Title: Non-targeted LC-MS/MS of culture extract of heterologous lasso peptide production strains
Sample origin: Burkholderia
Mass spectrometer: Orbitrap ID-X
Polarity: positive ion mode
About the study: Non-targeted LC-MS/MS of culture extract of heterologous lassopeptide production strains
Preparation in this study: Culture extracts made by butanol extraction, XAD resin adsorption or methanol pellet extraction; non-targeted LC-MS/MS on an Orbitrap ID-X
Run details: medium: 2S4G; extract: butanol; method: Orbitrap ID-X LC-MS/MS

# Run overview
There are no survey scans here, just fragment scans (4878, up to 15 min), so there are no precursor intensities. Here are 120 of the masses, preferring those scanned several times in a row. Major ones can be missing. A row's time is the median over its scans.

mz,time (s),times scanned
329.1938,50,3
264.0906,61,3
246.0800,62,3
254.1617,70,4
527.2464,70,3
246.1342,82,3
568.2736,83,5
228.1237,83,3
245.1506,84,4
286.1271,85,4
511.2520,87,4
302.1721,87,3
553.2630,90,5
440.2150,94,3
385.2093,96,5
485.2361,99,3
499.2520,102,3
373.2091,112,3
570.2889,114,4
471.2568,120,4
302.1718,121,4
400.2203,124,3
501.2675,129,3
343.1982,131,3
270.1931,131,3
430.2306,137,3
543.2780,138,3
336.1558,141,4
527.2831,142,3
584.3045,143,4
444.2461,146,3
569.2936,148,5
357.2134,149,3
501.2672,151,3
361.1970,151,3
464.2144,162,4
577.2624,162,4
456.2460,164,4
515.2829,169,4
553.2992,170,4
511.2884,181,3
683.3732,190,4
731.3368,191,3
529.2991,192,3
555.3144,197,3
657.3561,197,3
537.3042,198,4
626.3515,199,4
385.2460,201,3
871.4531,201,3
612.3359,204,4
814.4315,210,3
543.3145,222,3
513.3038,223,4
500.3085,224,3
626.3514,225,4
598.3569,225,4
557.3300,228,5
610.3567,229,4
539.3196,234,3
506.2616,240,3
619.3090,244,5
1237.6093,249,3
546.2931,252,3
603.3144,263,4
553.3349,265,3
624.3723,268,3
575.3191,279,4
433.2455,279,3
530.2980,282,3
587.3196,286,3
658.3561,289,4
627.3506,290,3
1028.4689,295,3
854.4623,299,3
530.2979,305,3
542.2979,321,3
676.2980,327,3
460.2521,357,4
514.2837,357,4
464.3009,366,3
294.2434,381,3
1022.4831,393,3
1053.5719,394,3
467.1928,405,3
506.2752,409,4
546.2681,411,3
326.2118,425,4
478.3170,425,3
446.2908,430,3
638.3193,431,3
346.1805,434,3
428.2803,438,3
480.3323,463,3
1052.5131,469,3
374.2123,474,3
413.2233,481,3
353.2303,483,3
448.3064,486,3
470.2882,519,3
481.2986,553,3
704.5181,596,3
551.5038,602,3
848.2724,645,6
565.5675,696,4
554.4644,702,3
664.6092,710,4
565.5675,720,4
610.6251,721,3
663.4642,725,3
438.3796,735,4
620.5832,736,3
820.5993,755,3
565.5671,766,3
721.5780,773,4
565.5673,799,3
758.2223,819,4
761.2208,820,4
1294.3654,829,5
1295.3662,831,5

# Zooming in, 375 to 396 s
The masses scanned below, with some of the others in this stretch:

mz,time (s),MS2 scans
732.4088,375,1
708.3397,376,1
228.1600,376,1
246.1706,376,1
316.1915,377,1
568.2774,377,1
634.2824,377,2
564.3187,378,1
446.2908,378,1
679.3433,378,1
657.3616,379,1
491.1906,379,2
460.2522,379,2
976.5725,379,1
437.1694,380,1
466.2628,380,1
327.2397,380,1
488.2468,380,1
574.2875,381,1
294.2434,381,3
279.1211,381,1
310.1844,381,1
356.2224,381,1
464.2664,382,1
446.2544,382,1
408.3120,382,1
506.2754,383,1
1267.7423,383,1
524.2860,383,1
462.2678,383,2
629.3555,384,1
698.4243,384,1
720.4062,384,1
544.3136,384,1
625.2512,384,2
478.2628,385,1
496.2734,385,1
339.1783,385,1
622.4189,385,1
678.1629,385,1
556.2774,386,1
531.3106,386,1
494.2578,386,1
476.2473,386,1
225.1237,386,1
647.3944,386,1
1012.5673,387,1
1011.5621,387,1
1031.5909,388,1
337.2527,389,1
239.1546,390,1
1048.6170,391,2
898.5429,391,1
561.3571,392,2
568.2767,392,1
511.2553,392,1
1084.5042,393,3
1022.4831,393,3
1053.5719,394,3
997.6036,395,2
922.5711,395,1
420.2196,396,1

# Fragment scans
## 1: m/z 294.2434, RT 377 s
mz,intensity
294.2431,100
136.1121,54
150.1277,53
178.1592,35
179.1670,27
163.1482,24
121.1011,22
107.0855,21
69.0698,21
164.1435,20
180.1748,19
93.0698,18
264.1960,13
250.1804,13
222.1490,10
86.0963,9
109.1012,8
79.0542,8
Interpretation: Likely formula C18H31NO2 ([M+H]+, ion C18H32NO2+). Estimated probability 0.91. Likely class: Carboxylic acids and derivatives.
Peak formulas, by exact mass: 69.0698 C5H9+; 79.0542 C6H7+; 86.0963 C5H12N+; 93.0698 C7H9+; 107.0855 C8H11+ loss of C10H21NO2; 109.1012 C8H13+ loss of C10H19NO2; 121.1011 C9H13+ loss of C9H19NO2; 136.1121 C9H14N+ loss of C9H18O2; 150.1277 C10H16N+ loss of C8H16O2; 163.1482 C12H19+ loss of C6H13NO2; 164.1435 C11H18N+ loss of C7H14O2; 178.1592 C12H20N+ loss of C6H12O2; 180.1748 C12H22N+ loss of C6H10O2; 222.1490 C13H20NO2+ loss of C5H12; 250.1804 C15H24NO2+ loss of C3H8; 264.1960 C16H26NO2+ loss of C2H6; 294.2431 C18H32NO2+ precursor

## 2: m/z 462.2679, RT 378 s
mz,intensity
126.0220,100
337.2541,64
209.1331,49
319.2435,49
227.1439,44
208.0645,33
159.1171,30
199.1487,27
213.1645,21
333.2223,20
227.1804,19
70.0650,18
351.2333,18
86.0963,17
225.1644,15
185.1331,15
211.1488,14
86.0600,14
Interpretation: Tentative composition C26H40NO4S+. Estimated probability 0.64.
Peak formulas, by exact mass: 70.0650 C4H8N+; 86.0600 C4H8NO+; 86.0963 C5H12N+; 126.0220 C2H8NO3S+; 159.1171 C12H15+; 185.1331 C14H17+; 199.1487 C15H19+; 208.0645 C7H14NO4S+; 209.1331 C16H17+; 211.1488 C16H19+; 213.1645 C16H21+; 225.1644 C17H21+; 227.1439 C16H19O+; 227.1804 C17H23+; 319.2435 C24H31+; 333.2223 C24H29O+; 337.2541 C24H33O+ loss of C2H7NO3S; 351.2333 C24H31O2+

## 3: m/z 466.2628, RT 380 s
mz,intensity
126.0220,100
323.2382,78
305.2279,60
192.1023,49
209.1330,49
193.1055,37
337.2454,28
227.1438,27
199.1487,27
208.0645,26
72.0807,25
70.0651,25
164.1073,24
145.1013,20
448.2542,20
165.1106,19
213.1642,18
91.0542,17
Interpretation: The ion is C25H40NO5S+. This scan alone may not settle the call. Estimated probability 0.94.
Peak formulas, by exact mass: 70.0651 C4H8N+; 72.0807 C4H10N+; 91.0542 C7H7+; 126.0220 C2H8NO3S+; 145.1013 C11H13+; 164.1073 C10H14NO+; 192.1023 C11H14NO2+; 193.1055 C12H17S+; 199.1487 C15H19+; 208.0645 C7H14NO4S+; 209.1330 C16H17+; 213.1642 C16H21+; 227.1438 C16H19O+; 323.2382 C23H31O+

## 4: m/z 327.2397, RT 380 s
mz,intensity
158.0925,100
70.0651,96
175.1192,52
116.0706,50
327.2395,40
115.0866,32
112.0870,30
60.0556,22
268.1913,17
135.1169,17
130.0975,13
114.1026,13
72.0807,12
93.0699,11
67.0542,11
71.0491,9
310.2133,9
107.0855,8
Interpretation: Likely formula C16H30N4O3 ([M+H]+, ion C16H31N4O3+). Estimated probability 0.94. Likely class: Carboxylic acids and derivatives.
Peak formulas, by exact mass: 67.0542 C5H7+; 70.0651 C4H8N+; 71.0491 C4H7O+; 72.0807 C4H10N+; 93.0699 C7H9+; 107.0855 C8H11+; 112.0870 C5H10N3+; 114.1026 C5H12N3+; 115.0866 C5H11N2O+; 116.0706 C5H10NO2+; 130.0975 C5H12N3O+ loss of C11H19NO2; 135.1169 C10H15+ loss of C6H16N4O3; 158.0925 C6H12N3O2+ loss of C10H19NO; 175.1192 C6H15N4O2+ loss of C10H16O; 268.1913 C15H26NO3+ loss of CH5N3; 310.2133 C16H28N3O3+ loss of NH3; 327.2395 C16H31N4O3+ precursor

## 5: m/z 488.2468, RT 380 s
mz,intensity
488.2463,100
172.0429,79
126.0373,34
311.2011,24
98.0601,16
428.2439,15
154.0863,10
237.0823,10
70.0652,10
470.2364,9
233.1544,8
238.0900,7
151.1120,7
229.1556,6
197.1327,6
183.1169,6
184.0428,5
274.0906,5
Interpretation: Formula only (level 4): ion C27H38NO5S+; adduct uncertain.
Peak formulas, by exact mass: 70.0652 C4H8N+; 98.0601 C5H8NO+; 126.0373 C6H8NS+; 151.1120 C10H15O+; 154.0863 C8H12NO2+; 172.0429 C7H10NO2S+; 183.1169 C14H15+; 184.0428 C8H10NO2S+; 197.1327 C15H17+; 233.1544 C15H21O2+; 237.0823 C12H15NO2S+•; 238.0900 C12H16NO2S+; 274.0906 C15H16NO2S+; 311.2011 C21H27O2+ loss of C6H11NO3S; 428.2439 C25H34NO5+ loss of C2H4S; 470.2364 C27H36NO4S+ loss of H2O; 488.2463 C27H38NO5S+ precursor

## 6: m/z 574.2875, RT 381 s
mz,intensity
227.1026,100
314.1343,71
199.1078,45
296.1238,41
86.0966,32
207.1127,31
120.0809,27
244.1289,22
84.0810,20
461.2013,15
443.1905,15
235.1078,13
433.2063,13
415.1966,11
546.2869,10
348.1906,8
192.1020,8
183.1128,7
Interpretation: Likely formula C28H39N5O8 ([M+H]+, ion C28H40N5O8+). Estimated probability 0.98. Likely class: Carboxylic acids and derivatives.
Chance of each structure for C28H39N5O8 [M+H]+: CCC(C)C1NC(=O)C(Cc2ccccc2)NC(=O)C(CO)NC(=O)C(CCC(=O)O)NC(=O)C2CCCN2C1=O (in silico), p=0.09; CC(C)CC1NC(=O)C(Cc2ccccc2)NC(=O)C(CO)NC(=O)C(CCC(=O)O)NC(=O)C2CCCN2C1=O (in silico), p=0.03; none of these, p=0.88
Peak formulas, by exact mass: 84.0810 C5H10N+; 86.0966 C5H12N+; 120.0809 C8H10N+; 183.1128 C9H15N2O2+; 192.1020 C11H14NO2+; 199.1078 C9H15N2O3+; 207.1127 C11H15N2O2+; 227.1026 C10H15N2O4+; 235.1078 C12H15N2O3+; 244.1289 C10H18N3O4+; 296.1238 C13H18N3O5+; 314.1343 C13H20N3O6+; 348.1906 C18H26N3O4+; 415.1966 C21H27N4O5+ loss of C7H13NO3

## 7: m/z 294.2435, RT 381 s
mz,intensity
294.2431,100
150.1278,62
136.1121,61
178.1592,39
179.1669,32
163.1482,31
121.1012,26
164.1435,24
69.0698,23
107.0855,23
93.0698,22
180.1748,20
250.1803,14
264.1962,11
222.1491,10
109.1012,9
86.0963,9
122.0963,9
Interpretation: Likely formula C18H31NO2 ([M+H]+, ion C18H32NO2+). Estimated probability 0.91. Likely class: Carboxylic acids and derivatives.
Peak formulas, by exact mass: 69.0698 C5H9+; 86.0963 C5H12N+; 93.0698 C7H9+; 107.0855 C8H11+ loss of C10H21NO2; 109.1012 C8H13+ loss of C10H19NO2; 121.1012 C9H13+ loss of C9H19NO2; 122.0963 C8H12N+ loss of C10H20O2; 136.1121 C9H14N+ loss of C9H18O2; 150.1278 C10H16N+ loss of C8H16O2; 163.1482 C12H19+ loss of C6H13NO2; 164.1435 C11H18N+ loss of C7H14O2; 178.1592 C12H20N+ loss of C6H12O2; 180.1748 C12H22N+ loss of C6H10O2; 222.1491 C13H20NO2+ loss of C5H12; 250.1803 C15H24NO2+ loss of C3H8; 264.1962 C16H26NO2+ loss of C2H6; 294.2431 C18H32NO2+ precursor

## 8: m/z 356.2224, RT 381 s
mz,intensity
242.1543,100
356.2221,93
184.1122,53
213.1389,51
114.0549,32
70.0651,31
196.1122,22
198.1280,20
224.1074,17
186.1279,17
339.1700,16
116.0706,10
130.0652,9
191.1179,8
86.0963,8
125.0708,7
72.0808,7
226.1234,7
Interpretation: Tentative composition C22H30NO3+. Estimated probability 0.63.
Peak formulas, by exact mass: 70.0651 C4H8N+; 72.0808 C4H10N+; 86.0963 C5H12N+; 114.0549 C5H8NO2+; 116.0706 C5H10NO2+; 130.0652 C9H8N+; 184.1122 C13H14N+ loss of C9H16O3; 186.1279 C13H16N+ loss of C9H14O3; 196.1122 C14H14N+ loss of C8H16O3; 198.1280 C14H16N+ loss of C8H14O3; 224.1074 C15H14NO+ loss of C7H16O2; 226.1234 C15H16NO+ loss of C7H14O2; 242.1543 C16H20NO+ loss of C6H10O2; 356.2221 C22H30NO3+ precursor

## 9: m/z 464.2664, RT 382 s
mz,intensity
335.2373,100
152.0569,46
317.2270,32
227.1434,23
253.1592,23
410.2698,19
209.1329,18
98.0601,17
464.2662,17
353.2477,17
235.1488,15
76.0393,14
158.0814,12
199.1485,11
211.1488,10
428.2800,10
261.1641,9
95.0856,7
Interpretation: Tentative composition C25H38NO7+. This scan alone may not settle the call. Estimated probability 0.80.
Peak formulas, by exact mass: 76.0393 C2H6NO2+; 95.0856 C7H11+; 98.0601 C5H8NO+; 158.0814 C7H12NO3+; 199.1485 C15H19+; 209.1329 C16H17+; 211.1488 C16H19+; 227.1434 C16H19O+; 235.1488 C18H19+; 253.1592 C18H21O+; 317.2270 C24H29+; 335.2373 C24H31O+; 353.2477 C24H33O2+ loss of CH5NO5; 464.2662 C25H38NO7+ precursor

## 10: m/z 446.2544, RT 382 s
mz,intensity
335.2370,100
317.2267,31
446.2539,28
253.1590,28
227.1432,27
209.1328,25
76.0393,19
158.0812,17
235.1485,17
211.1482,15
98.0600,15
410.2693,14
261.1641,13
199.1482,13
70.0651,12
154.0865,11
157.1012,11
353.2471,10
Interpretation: The ion is C25H36NO6+. This ion alone may not settle the call. Estimated probability 0.94.
Peak formulas, by exact mass: 70.0651 C4H8N+; 76.0393 C2H6NO2+; 98.0600 C5H8NO+; 154.0865 C8H12NO2+; 157.1012 C12H13+; 158.0812 C7H12NO3+; 199.1482 C15H19+; 209.1328 C16H17+; 211.1482 C16H19+; 227.1432 C16H19O+; 235.1485 C18H19+; 253.1590 C18H21O+ loss of C7H15NO5; 317.2267 C24H29+; 335.2370 C24H31O+ loss of CH5NO5; 353.2471 C24H33O2+ loss of CH3NO4; 446.2539 C25H36NO6+ precursor

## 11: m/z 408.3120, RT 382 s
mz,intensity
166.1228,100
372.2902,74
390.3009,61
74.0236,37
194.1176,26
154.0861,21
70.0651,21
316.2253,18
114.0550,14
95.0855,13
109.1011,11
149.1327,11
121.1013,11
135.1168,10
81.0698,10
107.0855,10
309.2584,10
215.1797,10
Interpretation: Likely formula C24H41NO4 ([M+H]+, ion C24H42NO4+). Estimated probability 0.95. Likely class: Steroids and steroid derivatives.
Chance of each structure for C24H41NO4 [M+H]+: CC(CC(N)C(=O)O)C1CCC2C3CCC4CC(O)CCC4(C)C3CC(O)C12C (in silico), p=0.05; CC(CC(N)C(=O)O)C1CCC2C3C(O)CC4CCCCC4(C)C3CC(O)C12C, p=0.04; CC(CC(N)C(=O)O)C1CCC2C3C(O)CC4CC(O)CCC4(C)C3CCC12C (in silico), p=0.04; none of these, p=0.87
Peak formulas, by exact mass: 70.0651 C4H8N+; 74.0236 C2H4NO2+; 81.0698 C6H9+; 95.0855 C7H11+; 107.0855 C8H11+; 109.1011 C8H13+; 114.0550 C5H8NO2+; 121.1013 C9H13+; 135.1168 C10H15+; 149.1327 C11H17+; 154.0861 C8H12NO2+; 166.1228 C10H16NO+; 194.1176 C11H16NO2+; 215.1797 C16H23+ loss of C8H19NO4; 309.2584 C23H33+; 372.2902 C24H38NO2+ loss of 2 H2O; 390.3009 C24H40NO3+ loss of H2O

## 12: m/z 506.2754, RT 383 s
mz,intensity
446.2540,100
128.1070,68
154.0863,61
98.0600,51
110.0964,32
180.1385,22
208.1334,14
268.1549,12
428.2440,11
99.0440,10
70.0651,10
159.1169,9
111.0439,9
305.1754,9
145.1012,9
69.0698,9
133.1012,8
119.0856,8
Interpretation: Likely formula C27H39NO8 ([M+H]+, ion C27H40NO8+). Estimated probability 0.82.
Peak formulas, by exact mass: 69.0698 C5H9+; 70.0651 C4H8N+; 98.0600 C5H8NO+; 99.0440 C5H7O2+; 110.0964 C7H12N+; 111.0439 C6H7O2+; 119.0856 C9H11+; 128.1070 C7H14NO+; 133.1012 C10H13+; 145.1012 C11H13+; 154.0863 C8H12NO2+; 159.1169 C12H15+; 180.1385 C11H18NO+; 208.1334 C12H18NO2+; 268.1549 C14H22NO4+; 305.1754 C18H25O4+; 428.2440 C25H34NO5+ loss of C2H6O3; 446.2540 C25H36NO6+ loss of C2H4O2

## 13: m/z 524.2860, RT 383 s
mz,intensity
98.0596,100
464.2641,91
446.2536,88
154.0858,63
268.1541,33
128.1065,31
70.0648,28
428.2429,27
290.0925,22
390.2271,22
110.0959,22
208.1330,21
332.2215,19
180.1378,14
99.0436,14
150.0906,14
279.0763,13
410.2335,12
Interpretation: Likely formula C27H41NO9 ([M+H]+, ion C27H42NO9+). Estimated probability 0.88.
Chance of each structure: CC(=O)OC(C)C=CC(=O)NC1CC(C)C(CC=C(C)C=CC2OC(C)(O)C(O)C3(CO3)C2O)OC1C as [M+H]+, p=0.18; CC(=O)OC(C)C=CC(=O)NC1CC(C)C(CC=C(C)C=CC2OC(C)(O)C(O)C(O)(CO)C2O)OC1C as [M+H-H2O]+, p=0.09; none of these, p=0.73
Peak formulas, by exact mass: 70.0648 C4H8N+; 98.0596 C5H8NO+; 99.0436 C5H7O2+; 110.0959 C7H12N+; 128.1065 C7H14NO+; 150.0906 C9H12NO+; 154.0858 C8H12NO2+; 180.1378 C11H18NO+; 208.1330 C12H18NO2+; 268.1541 C14H22NO4+; 332.2215 C20H30NO3+ loss of C7H12O6; 390.2271 C22H32NO5+ loss of C5H10O4; 410.2335 C25H32NO4+; 428.2429 C25H34NO5+; 446.2536 C25H36NO6+ loss of C2H6O3; 464.2641 C25H38NO7+ loss of C2H4O2

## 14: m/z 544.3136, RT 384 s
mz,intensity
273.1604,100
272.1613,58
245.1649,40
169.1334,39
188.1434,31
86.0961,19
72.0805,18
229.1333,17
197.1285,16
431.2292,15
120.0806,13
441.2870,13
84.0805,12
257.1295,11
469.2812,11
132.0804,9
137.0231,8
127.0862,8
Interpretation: Likely formula C28H41N5O6 ([M+H]+, ion C28H42N5O6+). Estimated probability 0.95. Likely class: Carboxylic acids and derivatives.
Peak formulas, by exact mass: 72.0805 C4H10N+; 84.0805 C5H10N+; 86.0961 C5H12N+; 120.0806 C8H10N+; 127.0862 C6H11N2O+; 132.0804 C9H10N+; 137.0231 C7H5O3+; 169.1334 C9H17N2O+; 188.1434 C13H18N+; 197.1285 C10H17N2O2+; 229.1333 C14H17N2O+; 245.1649 C15H21N2O+; 257.1295 C15H17N2O2+; 272.1613 C12H22N3O4+; 273.1604 C16H21N2O2+; 431.2292 C22H31N4O5+ loss of C6H11NO; 441.2870 C25H37N4O3+ loss of C3H5NO3; 469.2812 C26H37N4O4+ loss of C2H5NO2

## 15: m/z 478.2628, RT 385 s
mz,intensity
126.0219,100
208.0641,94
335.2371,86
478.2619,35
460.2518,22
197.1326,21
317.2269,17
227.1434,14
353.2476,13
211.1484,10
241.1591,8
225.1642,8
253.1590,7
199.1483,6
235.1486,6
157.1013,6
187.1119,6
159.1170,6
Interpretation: The ion is C26H40NO5S+. Estimated probability 1.00. Likely class: Steroids and steroid derivatives.
Peak formulas, by exact mass: 126.0219 C2H8NO3S+; 157.1013 C12H13+; 159.1170 C12H15+; 187.1119 C13H15O+; 197.1326 C15H17+; 199.1483 C15H19+; 208.0641 C7H14NO4S+; 211.1484 C16H19+; 225.1642 C17H21+; 227.1434 C16H19O+; 235.1486 C18H19+; 241.1591 C17H21O+; 253.1590 C18H21O+; 317.2269 C24H29+; 335.2371 C24H31O+; 353.2476 C24H33O2+ loss of C2H7NO3S; 460.2518 C26H38NO4S+ loss of H2O; 478.2619 C26H40NO5S+ precursor

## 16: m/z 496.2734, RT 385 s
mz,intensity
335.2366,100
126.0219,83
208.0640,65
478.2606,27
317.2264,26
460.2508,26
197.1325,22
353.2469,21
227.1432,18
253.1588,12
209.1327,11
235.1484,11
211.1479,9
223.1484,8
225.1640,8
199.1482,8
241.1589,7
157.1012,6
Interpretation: The ion is C26H42NO6S+. Estimated probability 1.00. Likely class: Steroids and steroid derivatives.
Peak formulas, by exact mass: 126.0219 C2H8NO3S+; 157.1012 C12H13+; 197.1325 C15H17+; 199.1482 C15H19+; 208.0640 C7H14NO4S+; 209.1327 C16H17+; 211.1479 C16H19+; 223.1484 C17H19+; 225.1640 C17H21+; 227.1432 C16H19O+; 235.1484 C18H19+; 241.1589 C17H21O+; 253.1588 C18H21O+; 317.2264 C24H29+; 335.2366 C24H31O+; 353.2469 C24H33O2+; 460.2508 C26H38NO4S+ loss of 2 H2O; 478.2606 C26H40NO5S+ loss of H2O

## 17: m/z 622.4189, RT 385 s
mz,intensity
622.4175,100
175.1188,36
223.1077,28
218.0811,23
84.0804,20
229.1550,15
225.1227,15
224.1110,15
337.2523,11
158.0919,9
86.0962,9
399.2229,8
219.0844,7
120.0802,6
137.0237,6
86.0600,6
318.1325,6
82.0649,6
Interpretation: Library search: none. Formula: undetermined. By mass alone: 158.0919 C6H12N3O2+, 120.0802 C8H10N+, 86.0962 C5H12N+, 86.0600 C4H8NO+, 84.0804 C5H10N+, 82.0649 C5H8N+.

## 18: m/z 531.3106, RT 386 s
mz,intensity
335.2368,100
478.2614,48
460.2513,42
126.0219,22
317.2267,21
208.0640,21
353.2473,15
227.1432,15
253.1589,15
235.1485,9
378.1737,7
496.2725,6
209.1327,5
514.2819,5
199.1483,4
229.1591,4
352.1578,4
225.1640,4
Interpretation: Likely formula C26H43NO7S ([M+NH4]+, ion C26H47N2O7S+). Estimated probability 0.98. Likely class: Steroids and steroid derivatives.
Chance of each structure for C26H43NO7S [M+NH4]+: 7-oxo-taurodeoxycholate, CC(CCC(=O)NCCS(=O)(=O)O)C1CCC2C3C(=O)CC4CC(O)CCC4(C)C3CC(O)C12C, p=0.44; none of these, p=0.56
Peak formulas, by exact mass: 126.0219 C2H8NO3S+; 199.1483 C15H19+; 208.0640 C7H14NO4S+; 227.1432 C16H19O+; 229.1591 C16H21O+; 460.2513 C26H38NO4S+; 478.2614 C26H40NO5S+ loss of 2 H2O + NH3; 496.2725 C26H42NO6S+ loss of H2O + NH3; 514.2819 C26H44NO7S+ loss of NH3

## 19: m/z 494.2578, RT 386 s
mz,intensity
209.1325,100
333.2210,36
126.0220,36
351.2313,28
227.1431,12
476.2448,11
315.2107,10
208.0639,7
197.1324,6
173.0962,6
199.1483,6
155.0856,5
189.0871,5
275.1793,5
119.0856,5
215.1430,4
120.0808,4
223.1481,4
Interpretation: The ion is C26H40NO6S+. Estimated probability 0.97. Likely class: Steroids and steroid derivatives.
Chance of each structure: CC(CCC(=O)NCCS(=O)(=O)O)C1CCC2C3C(O)CC4=CC(=O)CCC4(C)C3CC(O)C12C as [M+H-H2O]+ (in silico), p=0.12; CC(CCC(=O)NCCS(=O)(=O)O)C1CCC2C3C=CC4=CC(=O)CCC4(C)C3CC(O)C12C as [M+H]+ (in silico), p=0.09; none of these, p=0.79
Peak formulas, by exact mass: 119.0856 C9H11+; 120.0808 C8H10N+; 126.0220 C2H8NO3S+; 155.0856 C12H11+; 173.0962 C12H13O+; 197.1324 C15H17+; 199.1483 C15H19+; 208.0639 C7H14NO4S+; 209.1325 C16H17+; 215.1430 C15H19O+; 223.1481 C17H19+; 227.1431 C16H19O+; 315.2107 C24H27+; 333.2210 C24H29O+; 351.2313 C24H31O2+; 476.2448 C26H38NO5S+ loss of H2O

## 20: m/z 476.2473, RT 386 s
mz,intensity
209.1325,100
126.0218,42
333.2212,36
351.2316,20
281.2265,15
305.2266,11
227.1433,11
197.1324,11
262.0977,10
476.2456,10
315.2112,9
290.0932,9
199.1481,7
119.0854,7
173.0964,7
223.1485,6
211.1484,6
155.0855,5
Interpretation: The ion is C26H38NO5S+. Estimated probability 0.95. Likely class: Steroids and steroid derivatives.
Peak formulas, by exact mass: 119.0854 C9H11+; 126.0218 C2H8NO3S+; 155.0855 C12H11+; 173.0964 C12H13O+; 197.1324 C15H17+; 199.1481 C15H19+; 209.1325 C16H17+; 211.1484 C16H19+; 223.1485 C17H19+; 227.1433 C16H19O+; 281.2265 C21H29+ loss of C5H9NO5S; 305.2266 C23H29+ loss of C3H9NO5S; 315.2112 C24H27+; 333.2212 C24H29O+; 351.2316 C24H31O2+ loss of C2H7NO3S; 476.2456 C26H38NO5S+ precursor

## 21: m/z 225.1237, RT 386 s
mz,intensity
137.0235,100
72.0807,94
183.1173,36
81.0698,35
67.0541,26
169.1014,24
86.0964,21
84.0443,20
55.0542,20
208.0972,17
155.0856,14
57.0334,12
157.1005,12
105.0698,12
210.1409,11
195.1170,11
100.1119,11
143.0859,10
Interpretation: Likely formula C11H16N2O3 ([M+H]+, ion C11H17N2O3+). Estimated probability 0.99. Likely class: Benzene and substituted derivatives.
Chance of each structure for C11H16N2O3 [M+H]+: N-(4-aminobutyl)-2,5-dihydroxybenzamide, NCCCCNC(=O)c1cc(O)ccc1O, p=0.13; N-(4-aminobutyl)-2,4-dihydroxybenzamide, NCCCCNC(=O)c1ccc(O)cc1O (in silico), p=0.03; none of these, p=0.84
Peak formulas, by exact mass: 55.0542 C4H7+ loss of C7H10N2O3; 57.0334 C3H5O+ loss of C8H12N2O2; 67.0541 C5H7+ loss of C6H10N2O3; 72.0807 C4H10N+ loss of C7H7NO3; 81.0698 C6H9+ loss of C5H8N2O3; 84.0443 C4H6NO+ loss of C7H11NO2; 86.0964 C5H12N+ loss of C6H5NO3; 100.1119 C6H14N+ loss of C5H3NO3; 105.0698 C8H9+ loss of C3H8N2O3; 137.0235 C7H5O3+ loss of C4H12N2; 208.0972 C11H14NO3+ loss of NH3

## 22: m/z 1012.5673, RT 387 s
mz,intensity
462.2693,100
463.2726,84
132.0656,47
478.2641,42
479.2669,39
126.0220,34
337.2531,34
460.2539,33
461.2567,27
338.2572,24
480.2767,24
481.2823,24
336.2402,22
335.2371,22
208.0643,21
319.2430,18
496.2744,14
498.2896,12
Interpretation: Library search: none. Formula: undetermined. By mass alone: 132.0656 C5H10NO3+.

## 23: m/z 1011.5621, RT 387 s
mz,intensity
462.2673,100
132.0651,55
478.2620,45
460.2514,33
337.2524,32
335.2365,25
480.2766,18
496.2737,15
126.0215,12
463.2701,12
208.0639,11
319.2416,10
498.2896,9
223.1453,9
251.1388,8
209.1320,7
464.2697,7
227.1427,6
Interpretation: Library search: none. Formula: undetermined. By mass alone: 132.0651 C5H10NO3+.

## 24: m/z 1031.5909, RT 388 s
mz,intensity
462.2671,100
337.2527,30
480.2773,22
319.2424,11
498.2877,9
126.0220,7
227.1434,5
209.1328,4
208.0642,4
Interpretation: The ion is C52H91N2O14S2+. Estimated probability 1.00. Likely class: Steroids and steroid derivatives.
Peak formulas, by exact mass: 126.0220 C2H8NO3S+; 227.1434 C16H19O+; 462.2671 C26H40NO4S+

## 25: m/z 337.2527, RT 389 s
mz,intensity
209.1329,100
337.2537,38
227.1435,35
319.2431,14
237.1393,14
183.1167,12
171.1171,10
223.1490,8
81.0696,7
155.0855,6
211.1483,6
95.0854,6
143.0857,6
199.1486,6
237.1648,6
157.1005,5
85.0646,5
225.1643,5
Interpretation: Tentative composition C24H33O+. Estimated probability 0.80.
Peak formulas, by exact mass: 81.0696 C6H9+; 85.0646 C5H9O+; 95.0854 C7H11+; 143.0857 C11H11+ loss of C13H22O; 155.0855 C12H11+ loss of C12H22O; 157.1005 C12H13+ loss of C12H20O; 171.1171 C13H15+ loss of C11H18O; 183.1167 C14H15+ loss of C10H18O; 199.1486 C15H19+ loss of C9H14O; 209.1329 C16H17+ loss of C8H16O; 211.1483 C16H19+ loss of C8H14O; 223.1490 C17H19+ loss of C7H14O; 225.1643 C17H21+ loss of C7H12O; 227.1435 C16H19O+ loss of C8H14; 237.1648 C18H21+ loss of C6H12O; 319.2431 C24H31+ loss of H2O; 337.2537 C24H33O+ precursor

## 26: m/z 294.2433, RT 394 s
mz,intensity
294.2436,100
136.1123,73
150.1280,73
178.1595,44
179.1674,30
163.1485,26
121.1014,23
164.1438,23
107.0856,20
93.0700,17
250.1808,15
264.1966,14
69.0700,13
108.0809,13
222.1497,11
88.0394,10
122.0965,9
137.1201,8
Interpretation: Likely formula C18H31NO2 ([M+H]+, ion C18H32NO2+). Estimated probability 0.91. Likely class: Carboxylic acids and derivatives.
Peak formulas, by exact mass: 69.0700 C5H9+; 88.0394 C3H6NO2+; 93.0700 C7H9+; 107.0856 C8H11+ loss of C10H21NO2; 108.0809 C7H10N+ loss of C11H22O2; 121.1014 C9H13+ loss of C9H19NO2; 122.0965 C8H12N+ loss of C10H20O2; 136.1123 C9H14N+ loss of C9H18O2; 150.1280 C10H16N+ loss of C8H16O2; 163.1485 C12H19+ loss of C6H13NO2; 164.1438 C11H18N+ loss of C7H14O2; 178.1595 C12H20N+ loss of C6H12O2; 222.1497 C13H20NO2+ loss of C5H12; 250.1808 C15H24NO2+ loss of C3H8; 264.1966 C16H26NO2+ loss of C2H6; 294.2436 C18H32NO2+ precursor

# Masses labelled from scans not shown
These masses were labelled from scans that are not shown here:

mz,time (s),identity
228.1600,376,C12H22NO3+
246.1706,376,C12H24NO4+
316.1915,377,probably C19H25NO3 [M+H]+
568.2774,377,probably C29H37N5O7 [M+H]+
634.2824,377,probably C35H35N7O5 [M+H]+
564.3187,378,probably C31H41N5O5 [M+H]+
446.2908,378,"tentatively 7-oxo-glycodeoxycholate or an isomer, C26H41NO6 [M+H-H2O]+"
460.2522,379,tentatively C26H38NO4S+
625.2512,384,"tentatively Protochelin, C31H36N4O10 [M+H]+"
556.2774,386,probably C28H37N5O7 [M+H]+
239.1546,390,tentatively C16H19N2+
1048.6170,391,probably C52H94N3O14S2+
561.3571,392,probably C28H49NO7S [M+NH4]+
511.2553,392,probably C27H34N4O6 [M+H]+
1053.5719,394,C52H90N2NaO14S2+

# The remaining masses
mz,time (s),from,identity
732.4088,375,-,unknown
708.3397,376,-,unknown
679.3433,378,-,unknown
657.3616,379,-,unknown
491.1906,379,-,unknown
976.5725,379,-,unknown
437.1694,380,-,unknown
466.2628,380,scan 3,probably C25H40NO5S+
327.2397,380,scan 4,probably C16H30N4O3 [M+H]+
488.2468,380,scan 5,C27H38NO5S+
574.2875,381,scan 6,probably C28H39N5O8 [M+H]+
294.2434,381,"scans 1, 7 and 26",probably C18H31NO2 [M+H]+
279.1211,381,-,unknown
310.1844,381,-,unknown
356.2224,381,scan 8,tentatively C22H30NO3+
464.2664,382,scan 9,tentatively C25H38NO7+
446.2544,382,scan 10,probably C25H36NO6+
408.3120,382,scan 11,probably C24H41NO4 [M+H]+
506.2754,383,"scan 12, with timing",probably [M+H-H2O]+ of the molecule that gives 524.2860 (C27H41NO9)
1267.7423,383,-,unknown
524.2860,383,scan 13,probably C27H41NO9 [M+H]+
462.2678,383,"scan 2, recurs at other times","tentatively C26H40NO4S+ (perhaps background, or a peak's tail)"
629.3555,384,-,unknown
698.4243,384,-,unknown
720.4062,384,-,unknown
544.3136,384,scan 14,probably C28H41N5O6 [M+H]+
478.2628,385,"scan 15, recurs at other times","C26H40NO5S+ (perhaps background, or a peak's tail)"
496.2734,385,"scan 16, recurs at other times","C26H42NO6S+ (perhaps background, or a peak's tail)"
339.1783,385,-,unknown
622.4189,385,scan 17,unknown
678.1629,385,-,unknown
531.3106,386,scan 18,probably C26H43NO7S [M+NH4]+
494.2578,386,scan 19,C26H40NO6S+
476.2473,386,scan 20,C26H38NO5S+
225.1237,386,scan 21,probably C11H16N2O3 [M+H]+
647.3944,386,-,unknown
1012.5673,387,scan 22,unknown
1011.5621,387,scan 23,unknown
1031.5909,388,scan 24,C52H91N2O14S2+
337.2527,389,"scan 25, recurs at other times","tentatively C24H33O+ (perhaps background, or a peak's tail)"
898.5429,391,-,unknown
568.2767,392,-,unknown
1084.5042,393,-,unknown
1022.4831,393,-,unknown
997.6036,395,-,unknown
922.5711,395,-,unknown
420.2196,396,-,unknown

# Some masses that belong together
- At 383 s, 2 masses probably come from one molecule, C27H41NO9: 524.2860 [M+H]+ and 506.2754 [M+H-H2O]+.